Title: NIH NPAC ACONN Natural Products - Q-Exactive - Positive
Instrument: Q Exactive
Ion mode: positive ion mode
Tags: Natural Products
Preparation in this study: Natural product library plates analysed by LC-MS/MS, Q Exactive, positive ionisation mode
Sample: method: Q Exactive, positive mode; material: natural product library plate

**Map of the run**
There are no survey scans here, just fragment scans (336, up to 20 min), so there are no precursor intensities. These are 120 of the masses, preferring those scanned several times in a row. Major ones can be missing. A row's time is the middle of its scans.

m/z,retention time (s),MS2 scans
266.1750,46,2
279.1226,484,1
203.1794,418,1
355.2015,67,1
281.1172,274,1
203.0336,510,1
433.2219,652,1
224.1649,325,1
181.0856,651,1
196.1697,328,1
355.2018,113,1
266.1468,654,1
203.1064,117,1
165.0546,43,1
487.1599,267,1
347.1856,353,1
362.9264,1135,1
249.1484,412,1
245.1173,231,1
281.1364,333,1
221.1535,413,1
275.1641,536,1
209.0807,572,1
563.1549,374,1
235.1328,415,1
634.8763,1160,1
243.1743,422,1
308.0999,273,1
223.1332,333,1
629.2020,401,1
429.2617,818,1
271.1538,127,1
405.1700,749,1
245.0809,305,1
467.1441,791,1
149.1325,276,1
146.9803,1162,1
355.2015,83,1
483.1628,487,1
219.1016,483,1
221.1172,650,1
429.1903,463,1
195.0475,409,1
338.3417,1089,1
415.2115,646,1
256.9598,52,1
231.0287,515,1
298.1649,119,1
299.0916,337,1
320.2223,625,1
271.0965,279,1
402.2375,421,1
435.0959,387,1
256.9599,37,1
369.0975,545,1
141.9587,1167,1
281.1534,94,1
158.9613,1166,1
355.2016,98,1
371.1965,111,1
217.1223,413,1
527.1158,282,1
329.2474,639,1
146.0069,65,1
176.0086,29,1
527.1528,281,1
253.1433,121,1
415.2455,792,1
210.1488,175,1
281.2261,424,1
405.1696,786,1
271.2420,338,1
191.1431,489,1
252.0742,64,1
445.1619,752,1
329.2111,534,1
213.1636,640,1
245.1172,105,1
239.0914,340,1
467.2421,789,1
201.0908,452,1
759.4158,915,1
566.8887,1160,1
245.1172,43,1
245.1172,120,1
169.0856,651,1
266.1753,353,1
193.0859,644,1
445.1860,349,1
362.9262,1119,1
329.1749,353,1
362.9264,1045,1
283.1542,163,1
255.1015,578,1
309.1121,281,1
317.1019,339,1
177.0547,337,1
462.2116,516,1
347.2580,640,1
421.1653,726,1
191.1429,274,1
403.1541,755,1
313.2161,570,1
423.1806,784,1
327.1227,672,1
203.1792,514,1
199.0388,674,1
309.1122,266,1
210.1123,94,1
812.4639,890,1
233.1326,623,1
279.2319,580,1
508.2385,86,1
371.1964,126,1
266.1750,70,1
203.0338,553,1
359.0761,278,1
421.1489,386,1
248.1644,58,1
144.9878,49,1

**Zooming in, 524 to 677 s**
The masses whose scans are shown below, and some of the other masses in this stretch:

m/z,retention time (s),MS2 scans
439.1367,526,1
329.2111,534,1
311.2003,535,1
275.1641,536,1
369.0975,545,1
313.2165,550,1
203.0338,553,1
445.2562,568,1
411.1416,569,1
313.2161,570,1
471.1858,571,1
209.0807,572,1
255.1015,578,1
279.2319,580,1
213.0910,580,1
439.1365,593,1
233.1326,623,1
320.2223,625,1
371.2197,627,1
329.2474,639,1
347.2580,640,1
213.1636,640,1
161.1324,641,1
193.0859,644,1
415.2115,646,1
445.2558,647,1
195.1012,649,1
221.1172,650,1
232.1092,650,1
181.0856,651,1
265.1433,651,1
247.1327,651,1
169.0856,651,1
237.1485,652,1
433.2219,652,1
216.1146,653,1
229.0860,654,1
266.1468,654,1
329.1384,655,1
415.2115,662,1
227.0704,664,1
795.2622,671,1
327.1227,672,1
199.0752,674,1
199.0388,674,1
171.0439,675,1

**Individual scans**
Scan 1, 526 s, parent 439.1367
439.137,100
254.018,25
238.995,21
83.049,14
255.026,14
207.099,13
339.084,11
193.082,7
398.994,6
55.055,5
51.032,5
C22H24NaO8+; most likely C22H24O8 as [M+Na]+. No structure assigned. (p = 0.99). Class: Coumarins and derivatives.
Peaks: 55.055 = C4H7+; 83.049 = C5H7O+; 207.099 = C10H16NaO3+; 254.018 = C12H7NaO5+•; 255.026 = C12H8NaO5+; 339.084 = C17H16NaO6+; 439.137 = C22H24NaO8+ precursor
Structure candidates for C22H24O8 [M+Na]+, most likely first: CC=C(C)C(=O)OC(COc1c2occc2c(OC)c2ccc(=O)oc12)C(C)(C)O: 27%; 7H-Furo[3,2-g][1]benzopyran, 2-butenoic acid deriv., CC=C(C)C(=O)OC(COc1c2ccoc2c(OC)c2oc(=O)ccc12)C(C)(C)O: 25%; not listed: 48%

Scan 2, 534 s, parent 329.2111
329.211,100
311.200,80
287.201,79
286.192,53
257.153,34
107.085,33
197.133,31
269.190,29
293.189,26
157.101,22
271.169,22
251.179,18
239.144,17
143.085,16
Composition C21H29O3+; not identified further. (p = 1.00).
Peaks: 107.085 = C8H11+; 143.085 = C11H11+; 157.101 = C12H13+; 197.133 = C15H17+; 239.144 = C17H19O+ (C4H10O2 lost); 251.179 = C19H23+ (C2H6O3 lost); 257.153 = C17H21O2+ (C4H8O lost); 269.190 = C19H25O+ (C2H4O2 lost); 271.169 = C18H23O2+ (C3H6O lost); 286.192 = C19H26O2+•; 287.201 = C19H27O2+ (C2H2O lost); 311.200 = C21H27O2+ (H2O lost); 329.211 = C21H29O3+ precursor
Structure candidates for C21H28O3 [M+H]+, most likely first: CC(=O)C1(O)CCC2C3=CC=C4CC(=O)CCC4(C)C3CCC21C: 25%; Nomegestrol, CC(=O)C1(O)CCC2C3C=C(C)C4=CC(=O)CCC4C3CCC21C: 10%; CC(=O)C1CCC2C3=CC(=O)C4CC(=O)CCC4(C)C3CCC12C (in silico): 5%; not listed: 60%

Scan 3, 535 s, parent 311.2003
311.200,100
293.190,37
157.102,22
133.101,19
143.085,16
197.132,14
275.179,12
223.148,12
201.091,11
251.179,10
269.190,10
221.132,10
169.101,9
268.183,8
Composition C21H27O2+; not identified further. (p = 1.00). Class: Steroids and steroid derivatives.
Peaks: 133.101 = C10H13+; 143.085 = C11H11+; 157.102 = C12H13+; 169.101 = C13H13+; 197.132 = C15H17+; 201.091 = C13H13O2+; 221.132 = C17H17+ (C4H10O2 lost); 223.148 = C17H19+ (C4H8O2 lost); 251.179 = C19H23+ (C2H4O2 lost); 269.190 = C19H25O+ (C2H2O lost); 275.179 = C21H23+ (2 H2O lost); 293.190 = C21H25O+ (H2O lost); 311.200 = C21H27O2+ precursor

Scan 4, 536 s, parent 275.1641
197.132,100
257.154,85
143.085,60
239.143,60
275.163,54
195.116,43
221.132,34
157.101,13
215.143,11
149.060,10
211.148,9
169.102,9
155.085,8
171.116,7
Composition C17H23O3+; not identified further. (p = 0.99).
Peaks: 143.085 = C11H11+; 149.060 = C9H9O2+; 155.085 = C12H11+; 157.101 = C12H13+; 169.102 = C13H13+; 171.116 = C13H15+; 195.116 = C15H15+; 197.132 = C15H17+ (C2H6O3 lost); 211.148 = C16H19+ (CH2O2 + H2O lost); 215.143 = C15H19O+ (C2H4O2 lost); 221.132 = C17H17+ (3 H2O lost); 239.143 = C17H19O+ (2 H2O lost); 257.154 = C17H21O2+ (H2O lost); 275.163 = C17H23O3+ precursor
Structure candidates, most likely first: Lorneic acid G, Cc1ccc(C=CCCCC(=O)O)c(C=CC(C)O)c1 as [M+H]+: 37%; CC#CCC(C)(C)C(O)C=CC1C(O)CC2OC(=O)CC21 as [M+H-H2O]+: 10%; O=C1CC2C(CC(O)C2C=CC(O)CC2C=CCCC2)O1 as [M+H-H2O]+: 8%; CC12CC34C=CC5OC(=O)CCC5(C)C3C(CC1C4)O2 as [M+H]+: 4%; not listed: 41%

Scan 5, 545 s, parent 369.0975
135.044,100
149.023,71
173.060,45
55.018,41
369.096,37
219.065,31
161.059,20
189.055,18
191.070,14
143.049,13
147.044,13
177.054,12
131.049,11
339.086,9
C20H17O7+; most likely C20H16O7 as [M+H]+. No structure assigned. (p = 0.91).
Peaks: 55.018 = C3H3O+; 131.049 = C9H7O+; 135.044 = C8H7O2+; 143.049 = C10H7O+; 147.044 = C9H7O2+; 149.023 = C8H5O3+; 161.059 = C10H9O2+; 173.060 = C11H9O2+; 177.054 = C10H9O3+; 189.055 = C11H9O3+; 191.070 = C11H11O3+; 219.065 = C12H11O4+; 339.086 = C19H15O6+ (CH2O lost); 369.096 = C20H17O7+ precursor
Structure candidates, most likely first: Gmelanone, O=C1C2COC1(c1ccc3c(c1)OCO3)COC2c1ccc2c(c1)OCO2 as [M+H]+: 11%; Arboreol, OC1(c2ccc3c(c2)OCO3)OCC2C(c3ccc4c(c3)OCO4)OCC21O as [M+H-H2O]+: 6%; not listed: 83%

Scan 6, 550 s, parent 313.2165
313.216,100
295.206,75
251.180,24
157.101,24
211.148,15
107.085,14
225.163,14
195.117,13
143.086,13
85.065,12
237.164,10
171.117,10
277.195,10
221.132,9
Composition C21H29O2+; not identified further. (p = 1.00).
Peaks: 85.065 = C5H9O+; 107.085 = C8H11+; 143.086 = C11H11+; 157.101 = C12H13+; 171.117 = C13H15+; 195.117 = C15H15+; 211.148 = C16H19+; 225.163 = C17H21+ (C4H8O2 lost); 237.164 = C18H21+ (C3H8O2 lost); 251.180 = C19H23+ (C2H6O2 lost); 277.195 = C21H25+ (2 H2O lost); 295.206 = C21H27O+ (H2O lost); 313.216 = C21H29O2+ precursor

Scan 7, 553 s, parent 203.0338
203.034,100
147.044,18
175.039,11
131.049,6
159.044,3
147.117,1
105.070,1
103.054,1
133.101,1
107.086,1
C11H7O4+; most likely C11H6O4 as [M+H]+. No structure assigned. (p = 0.99).
Peaks: 131.049 = C9H7O+ (C2O3 lost); 147.044 = C9H7O2+ (C2O2 lost); 159.044 = C10H7O2+ (CO2 lost); 175.039 = C10H7O3+ (CO lost); 203.034 = C11H7O4+ precursor
Structure candidates for C11H6O4 [M+H]+, most likely first: Bergaptol, O=c1ccc2c(O)c3ccoc3cc2o1: 10%; Isobergaptol, O=c1ccc2c(O)cc3occc3c2o1: 9%; O=c1ccc2cc3c(cc2o1)OC1OC31: 7%; Heratomol, O=c1ccc2cc(O)c3occc3c2o1: 3%; not listed: 71%

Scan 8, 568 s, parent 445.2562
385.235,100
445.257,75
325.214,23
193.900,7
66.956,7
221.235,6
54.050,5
Composition C24H38NaO6+; not identified further. (p = 0.92).
Peaks: 325.214 = C20H30NaO2+; 385.235 = C22H34NaO4+ (C2H4O2 lost); 445.257 = C24H38NaO6+ precursor

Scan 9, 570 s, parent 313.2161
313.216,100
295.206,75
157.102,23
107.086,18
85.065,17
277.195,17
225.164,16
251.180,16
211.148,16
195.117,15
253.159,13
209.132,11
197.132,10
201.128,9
Composition C21H29O2+; not identified further. (p = 0.99).
Peaks: 85.065 = C5H9O+; 107.086 = C8H11+; 157.102 = C12H13+; 195.117 = C15H15+; 197.132 = C15H17+; 201.128 = C14H17O+; 209.132 = C16H17+; 211.148 = C16H19+; 225.164 = C17H21+ (C4H8O2 lost); 251.180 = C19H23+ (C2H6O2 lost); 253.159 = C18H21O+ (C3H8O lost); 277.195 = C21H25+ (2 H2O lost); 295.206 = C21H27O+ (H2O lost); 313.216 = C21H29O2+ precursor
Structure candidates for C21H28O2 [M+H]+, most likely first: Dydrogesterone, CC(=O)C1CCC2C3=CC=C4CC(=O)CCC4(C)C3CCC12C (in silico): 12%; CC(=O)C1CCC2C3=CC=C4CCCCC4(C)C3=CC(O)C12C: 7%; not listed: 81%

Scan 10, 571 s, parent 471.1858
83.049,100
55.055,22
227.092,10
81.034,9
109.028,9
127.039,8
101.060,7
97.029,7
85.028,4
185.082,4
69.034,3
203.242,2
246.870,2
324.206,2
Composition C22H31O11+; not identified further. (p = 0.97).
Peaks: 55.055 = C4H7+; 81.034 = C5H5O+; 83.049 = C5H7O+; 85.028 = C4H5O2+; 97.029 = C5H5O2+; 101.060 = C5H9O2+; 109.028 = C6H5O2+; 127.039 = C6H7O3+; 227.092 = C11H15O5+

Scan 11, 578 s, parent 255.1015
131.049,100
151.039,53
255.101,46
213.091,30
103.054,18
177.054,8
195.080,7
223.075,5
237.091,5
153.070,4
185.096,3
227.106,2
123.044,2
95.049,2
[M+H]+ of C16H14O3; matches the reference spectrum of COc1ccc2c(c1)C(=O)CC(c1ccccc1)O2. Regioisomers cannot be ruled out by MS2.
Peaks: 95.049 = C6H7O+; 103.054 = C8H7+; 123.044 = C7H7O2+; 131.049 = C9H7O+; 151.039 = C8H7O3+; 153.070 = C12H9+; 177.054 = C10H9O3+ (C6H6 lost); 185.096 = C13H13O+ (C3H2O2 lost); 195.080 = C14H11O+ (C2H4O2 lost); 213.091 = C14H13O2+ (C2H2O lost); 223.075 = C15H11O2+ (CH4O lost); 237.091 = C16H13O2+ (H2O lost); 255.101 = C16H15O3+ precursor

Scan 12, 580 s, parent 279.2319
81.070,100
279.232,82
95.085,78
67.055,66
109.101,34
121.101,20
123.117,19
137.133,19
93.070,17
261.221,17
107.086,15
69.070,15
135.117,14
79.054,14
Composition C18H31O2+; not identified further. (p = 1.00).
Peaks: 67.055 = C5H7+; 69.070 = C5H9+; 79.054 = C6H7+; 81.070 = C6H9+; 93.070 = C7H9+; 95.085 = C7H11+; 107.086 = C8H11+; 109.101 = C8H13+; 121.101 = C9H13+; 123.117 = C9H15+; 135.117 = C10H15+; 137.133 = C10H17+; 261.221 = C18H29O+ (H2O lost); 279.232 = C18H31O2+ precursor

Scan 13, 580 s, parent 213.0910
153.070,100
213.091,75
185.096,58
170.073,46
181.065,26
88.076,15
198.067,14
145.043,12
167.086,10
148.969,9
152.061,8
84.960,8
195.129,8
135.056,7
Composition C14H13O2+; not identified further. (p = 1.00).
Peaks: 153.070 = C12H9+ (C2H4O2 lost); 167.086 = C13H11+ (CH2O2 lost); 170.073 = C12H10O+•; 181.065 = C13H9O+ (CH4O lost); 185.096 = C13H13O+ (CO lost); 198.067 = C13H10O2+•; 213.091 = C14H13O2+ precursor

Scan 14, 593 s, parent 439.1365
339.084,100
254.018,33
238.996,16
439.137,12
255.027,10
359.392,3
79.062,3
C22H24NaO8+; most likely C22H24O8 as [M+Na]+. No structure assigned. (p = 0.99). Class: Coumarins and derivatives.
Peaks: 254.018 = C12H7NaO5+•; 255.027 = C12H8NaO5+; 339.084 = C17H16NaO6+; 439.137 = C22H24NaO8+ precursor
Structure candidates for C22H24O8 [M+Na]+, most likely first: CC=C(C)C(=O)OC(COc1c2occc2c(OC)c2ccc(=O)oc12)C(C)(C)O: 19%; CC=C(C)C(=O)OC(C)(C)C(O)COc1c2occc2c(OC)c2ccc(=O)oc12 (in silico): 4%; not listed: 77%

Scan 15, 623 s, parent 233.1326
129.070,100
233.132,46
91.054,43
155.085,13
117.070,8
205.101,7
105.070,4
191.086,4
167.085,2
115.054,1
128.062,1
Composition C18H17+; not identified further. (p = 1.00).
Peaks: 91.054 = C7H7+; 105.070 = C8H9+; 117.070 = C9H9+; 129.070 = C10H9+; 155.085 = C12H11+ (C6H6 lost); 205.101 = C16H13+ (C2H4 lost); 233.132 = C18H17+ precursor

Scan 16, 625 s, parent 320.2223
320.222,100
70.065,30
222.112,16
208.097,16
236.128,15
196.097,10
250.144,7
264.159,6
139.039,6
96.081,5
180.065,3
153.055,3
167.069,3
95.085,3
Best ion formula, uncertain: C19H30NO3+. (p = 0.76).
Peaks: 70.065 = C4H8N+; 95.085 = C7H11+; 96.081 = C6H10N+; 139.039 = C7H7O3+; 153.055 = C8H9O3+; 180.065 = C9H10NO3+; 196.097 = C10H14NO3+; 208.097 = C11H14NO3+; 222.112 = C12H16NO3+ (C7H14 lost); 236.128 = C13H18NO3+ (C6H12 lost); 250.144 = C14H20NO3+ (C5H10 lost); 264.159 = C15H22NO3+ (C4H8 lost); 320.222 = C19H30NO3+ precursor

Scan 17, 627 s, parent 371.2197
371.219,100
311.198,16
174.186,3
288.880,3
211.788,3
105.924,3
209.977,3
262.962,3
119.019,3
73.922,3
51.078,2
Best ion formula, uncertain: C21H32NaO4+. This scan alone may not settle the call.

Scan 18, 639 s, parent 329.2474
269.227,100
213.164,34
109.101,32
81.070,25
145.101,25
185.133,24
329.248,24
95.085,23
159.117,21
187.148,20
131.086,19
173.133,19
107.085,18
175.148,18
Composition C22H33O2+; not identified further. (p = 1.00).
Peaks: 81.070 = C6H9+; 95.085 = C7H11+; 107.085 = C8H11+; 109.101 = C8H13+; 131.086 = C10H11+; 145.101 = C11H13+; 159.117 = C12H15+; 173.133 = C13H17+; 175.148 = C13H19+; 185.133 = C14H17+; 187.148 = C14H19+; 213.164 = C16H21+; 269.227 = C20H29+ (C2H4O2 lost); 329.248 = C22H33O2+ precursor

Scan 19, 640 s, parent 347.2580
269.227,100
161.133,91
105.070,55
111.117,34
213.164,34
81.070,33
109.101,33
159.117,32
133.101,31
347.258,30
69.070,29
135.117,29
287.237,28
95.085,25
Composition C22H35O3+; not identified further. (p = 1.00). Class: Prenol lipids.
Peaks: 69.070 = C5H9+; 81.070 = C6H9+; 95.085 = C7H11+; 105.070 = C8H9+; 109.101 = C8H13+; 111.117 = C8H15+; 133.101 = C10H13+; 135.117 = C10H15+; 159.117 = C12H15+; 161.133 = C12H17+; 213.164 = C16H21+; 269.227 = C20H29+ (C2H6O3 lost); 287.237 = C20H31O+ (C2H4O2 lost); 347.258 = C22H35O3+ precursor

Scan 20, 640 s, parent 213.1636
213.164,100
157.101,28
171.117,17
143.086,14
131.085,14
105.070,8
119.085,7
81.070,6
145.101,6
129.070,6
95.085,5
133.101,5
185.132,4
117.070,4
Composition C16H21+; not identified further. (p = 1.00).
Peaks: 81.070 = C6H9+; 95.085 = C7H11+; 105.070 = C8H9+; 117.070 = C9H9+ (C7H12 lost); 119.085 = C9H11+ (C7H10 lost); 129.070 = C10H9+ (C6H12 lost); 131.085 = C10H11+ (C6H10 lost); 133.101 = C10H13+ (C6H8 lost); 143.086 = C11H11+ (C5H10 lost); 145.101 = C11H13+ (C5H8 lost); 157.101 = C12H13+ (C4H8 lost); 171.117 = C13H15+ (C3H6 lost); 185.132 = C14H17+ (C2H4 lost); 213.164 = C16H21+ precursor

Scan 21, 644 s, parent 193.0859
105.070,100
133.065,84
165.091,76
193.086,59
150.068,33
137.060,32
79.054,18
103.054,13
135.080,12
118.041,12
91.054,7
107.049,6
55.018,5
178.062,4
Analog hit: 1-acetyl-2,4-dimethoxybenzene | COc1ccc(C(C)=O)c(OC)c1 | [M+H-H2O]+ | delta +30.0106 | +CH2O. 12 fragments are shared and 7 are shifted. That gives C11H13O3+. Treat the relationship as a lead only.
Peaks: 55.018 = C3H3O+; 79.054 = C6H7+; 91.054 = C7H7+; 103.054 = C8H7+ (C3H6O3 lost); 105.070 = C8H9+ (C3H4O3 lost); 107.049 = C7H7O+ (C4H6O2 lost); 118.041 = C8H6O+•; 133.065 = C9H9O+ (C2H4O2 lost); 135.080 = C9H11O+ (C2H2O2 lost); 137.060 = C8H9O2+ (C3H4O lost); 150.068 = C9H10O2+•; 165.091 = C10H13O2+ (CO lost); 193.086 = C11H13O3+ precursor

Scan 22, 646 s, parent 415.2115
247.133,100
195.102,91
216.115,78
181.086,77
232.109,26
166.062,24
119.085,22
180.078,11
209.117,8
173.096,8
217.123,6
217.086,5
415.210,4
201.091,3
C24H32O7, seen as [M+H-H2O]+. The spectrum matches 3,4-dimethyl-2,5-bis(3,4,5-trimethoxyphenyl)oxolane, COc1cc(C2OC(c3cc(OC)c(OC)c(OC)c3)C(C)C2C)cc(OC)c1OC (MSI level 2). Isomers are not excluded.
Peaks: 119.085 = C9H11+; 166.062 = C9H10O3+•; 173.096 = C12H13O+; 180.078 = C10H12O3+•; 181.086 = C10H13O3+; 195.102 = C11H15O3+; 209.117 = C12H17O3+; 216.115 = C14H16O2+•; 217.086 = C13H13O3+; 217.123 = C14H17O2+; 232.109 = C14H16O3+•; 247.133 = C15H19O3+; 415.210 = C24H31O6+ precursor

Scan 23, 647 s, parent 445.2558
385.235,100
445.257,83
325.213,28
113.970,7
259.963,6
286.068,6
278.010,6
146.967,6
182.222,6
Composition C24H38NaO6+; not identified further. (p = 0.93).
Peaks: 325.213 = C20H30NaO2+; 385.235 = C22H34NaO4+ (C2H4O2 lost); 445.257 = C24H38NaO6+ precursor

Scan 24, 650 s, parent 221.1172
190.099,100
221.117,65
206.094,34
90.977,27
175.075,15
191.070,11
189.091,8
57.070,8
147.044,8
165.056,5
Composition C13H17O3+; not identified further. (p = 1.00).
Peaks: 57.070 = C4H9+; 147.044 = C9H7O2+ (C4H10O lost); 175.075 = C11H11O2+ (C2H6O lost); 189.091 = C12H13O2+ (CH4O lost); 190.099 = C12H14O2+•; 191.070 = C11H11O3+ (C2H6 lost); 206.094 = C12H14O3+•; 221.117 = C13H17O3+ precursor

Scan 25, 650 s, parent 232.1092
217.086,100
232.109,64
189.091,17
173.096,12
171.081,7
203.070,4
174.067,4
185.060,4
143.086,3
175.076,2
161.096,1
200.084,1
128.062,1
Reads as calcium adduct ion (CaC8H20N2O3+). (p = 0.70)

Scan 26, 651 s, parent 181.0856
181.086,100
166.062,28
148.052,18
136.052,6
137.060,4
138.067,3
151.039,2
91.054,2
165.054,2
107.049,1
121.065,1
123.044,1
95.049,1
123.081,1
Composition C10H13O3+; not identified further. (p = 1.00).
Peaks: 91.054 = C7H7+ (C3H6O3 lost); 107.049 = C7H7O+ (C3H6O2 lost); 121.065 = C8H9O+ (C2H4O2 lost); 123.044 = C7H7O2+ (C3H6O lost); 136.052 = C8H8O2+•; 137.060 = C8H9O2+ (C2H4O lost); 138.067 = C8H10O2+•; 148.052 = C9H8O2+•; 151.039 = C8H7O3+ (C2H6 lost); 165.054 = C9H9O3+ (CH4 lost); 166.062 = C9H10O3+•; 181.086 = C10H13O3+ precursor
Structure candidates for C10H14O4 [M+H-H2O]+, most likely first: 3,4,5-Trimethoxybenzyl alcohol, COc1cc(CO)cc(OC)c1OC: 13%; (2,3,4-trimethoxyphenyl)methanol, COc1ccc(CO)c(OC)c1OC: 3%; not listed: 84%

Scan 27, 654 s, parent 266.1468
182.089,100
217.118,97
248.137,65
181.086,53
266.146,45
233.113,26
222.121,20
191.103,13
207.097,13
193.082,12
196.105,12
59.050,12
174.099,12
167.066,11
Composition C15H21O4+; not identified further. What was isolated is the M+1 isotope of that ion.

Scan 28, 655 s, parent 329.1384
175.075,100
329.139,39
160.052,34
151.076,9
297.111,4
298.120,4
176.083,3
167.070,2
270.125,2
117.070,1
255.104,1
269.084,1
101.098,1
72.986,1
Composition C19H21O5+; not identified further. (p = 1.00).
Peaks: 151.076 = C9H11O2+; 160.052 = C10H8O2+•; 175.075 = C11H11O2+; 297.111 = C18H17O4+ (CH4O lost); 329.139 = C19H21O5+ precursor

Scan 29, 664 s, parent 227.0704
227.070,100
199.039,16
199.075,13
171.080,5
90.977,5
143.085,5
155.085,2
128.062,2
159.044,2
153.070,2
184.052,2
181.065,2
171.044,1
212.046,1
Composition C14H11O3+; not identified further. (p = 0.99).
Peaks: 128.062 = C10H8+•; 143.085 = C11H11+ (C3O3 lost); 153.070 = C12H9+ (C2H2O3 lost); 155.085 = C12H11+ (C2O3 lost); 159.044 = C10H7O2+ (C4H4O lost); 171.044 = C11H7O2+ (C3H4O lost); 171.080 = C12H11O+ (C2O2 lost); 181.065 = C13H9O+ (CH2O2 lost); 184.052 = C12H8O2+•; 199.039 = C12H7O3+ (C2H4 lost); 199.075 = C13H11O2+ (CO lost); 227.070 = C14H11O3+ precursor

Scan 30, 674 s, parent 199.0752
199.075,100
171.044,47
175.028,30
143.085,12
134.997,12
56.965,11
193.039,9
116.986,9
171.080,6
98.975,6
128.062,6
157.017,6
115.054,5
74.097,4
Best ion formula, uncertain: C13H11O2+.

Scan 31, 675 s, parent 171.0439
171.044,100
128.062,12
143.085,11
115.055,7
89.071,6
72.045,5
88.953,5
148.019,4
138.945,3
Best ion formula, uncertain: C11H7O2+. May be an in-source fragment.

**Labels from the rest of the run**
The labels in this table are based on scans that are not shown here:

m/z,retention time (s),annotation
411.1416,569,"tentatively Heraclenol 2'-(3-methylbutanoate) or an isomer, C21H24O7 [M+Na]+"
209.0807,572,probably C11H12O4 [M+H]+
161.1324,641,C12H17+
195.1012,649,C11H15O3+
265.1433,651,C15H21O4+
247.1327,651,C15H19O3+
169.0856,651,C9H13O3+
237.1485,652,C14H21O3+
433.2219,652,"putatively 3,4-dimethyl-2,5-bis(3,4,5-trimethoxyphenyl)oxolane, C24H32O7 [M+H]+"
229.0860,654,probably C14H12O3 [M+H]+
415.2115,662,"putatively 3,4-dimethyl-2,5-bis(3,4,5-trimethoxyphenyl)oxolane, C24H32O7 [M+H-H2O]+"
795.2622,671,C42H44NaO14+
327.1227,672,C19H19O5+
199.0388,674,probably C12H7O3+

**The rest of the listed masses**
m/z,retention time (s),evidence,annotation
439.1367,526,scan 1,probably C22H24O8 [M+Na]+
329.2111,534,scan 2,C21H29O3+
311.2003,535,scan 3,C21H27O2+
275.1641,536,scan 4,C17H23O3+
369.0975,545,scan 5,probably C20H16O7 [M+H]+
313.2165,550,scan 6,C21H29O2+
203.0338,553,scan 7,probably C11H6O4 [M+H]+
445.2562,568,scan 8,C24H38NaO6+
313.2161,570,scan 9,C21H29O2+
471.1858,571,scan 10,C22H31O11+
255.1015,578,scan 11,"putatively COc1ccc2c(c1)C(=O)CC(c1ccccc1)O2, C16H14O3 [M+H]+"
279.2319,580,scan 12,C18H31O2+
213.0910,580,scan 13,C14H13O2+
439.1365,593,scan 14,probably C22H24O8 [M+Na]+
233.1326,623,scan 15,C18H17+
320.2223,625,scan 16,tentatively C19H30NO3+
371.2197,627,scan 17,tentatively C21H32NaO4+
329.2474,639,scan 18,C22H33O2+
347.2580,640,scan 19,C22H35O3+
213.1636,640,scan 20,C16H21+
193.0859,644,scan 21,C11H13O3+
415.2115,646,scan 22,"putatively 3,4-dimethyl-2,5-bis(3,4,5-trimethoxyphenyl)oxolane, C24H32O7 [M+H-H2O]+"
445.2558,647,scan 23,C24H38NaO6+
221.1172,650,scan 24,C13H17O3+
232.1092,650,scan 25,probably a calcium adduct ion
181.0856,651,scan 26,C10H13O3+
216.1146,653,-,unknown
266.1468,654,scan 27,perhaps an isotope peak of C15H21O4+
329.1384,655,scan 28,C19H21O5+
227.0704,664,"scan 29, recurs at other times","C14H11O3+ (perhaps background, or a peak's tail)"
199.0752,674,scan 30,tentatively C13H11O2+
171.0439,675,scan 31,tentatively C11H7O2+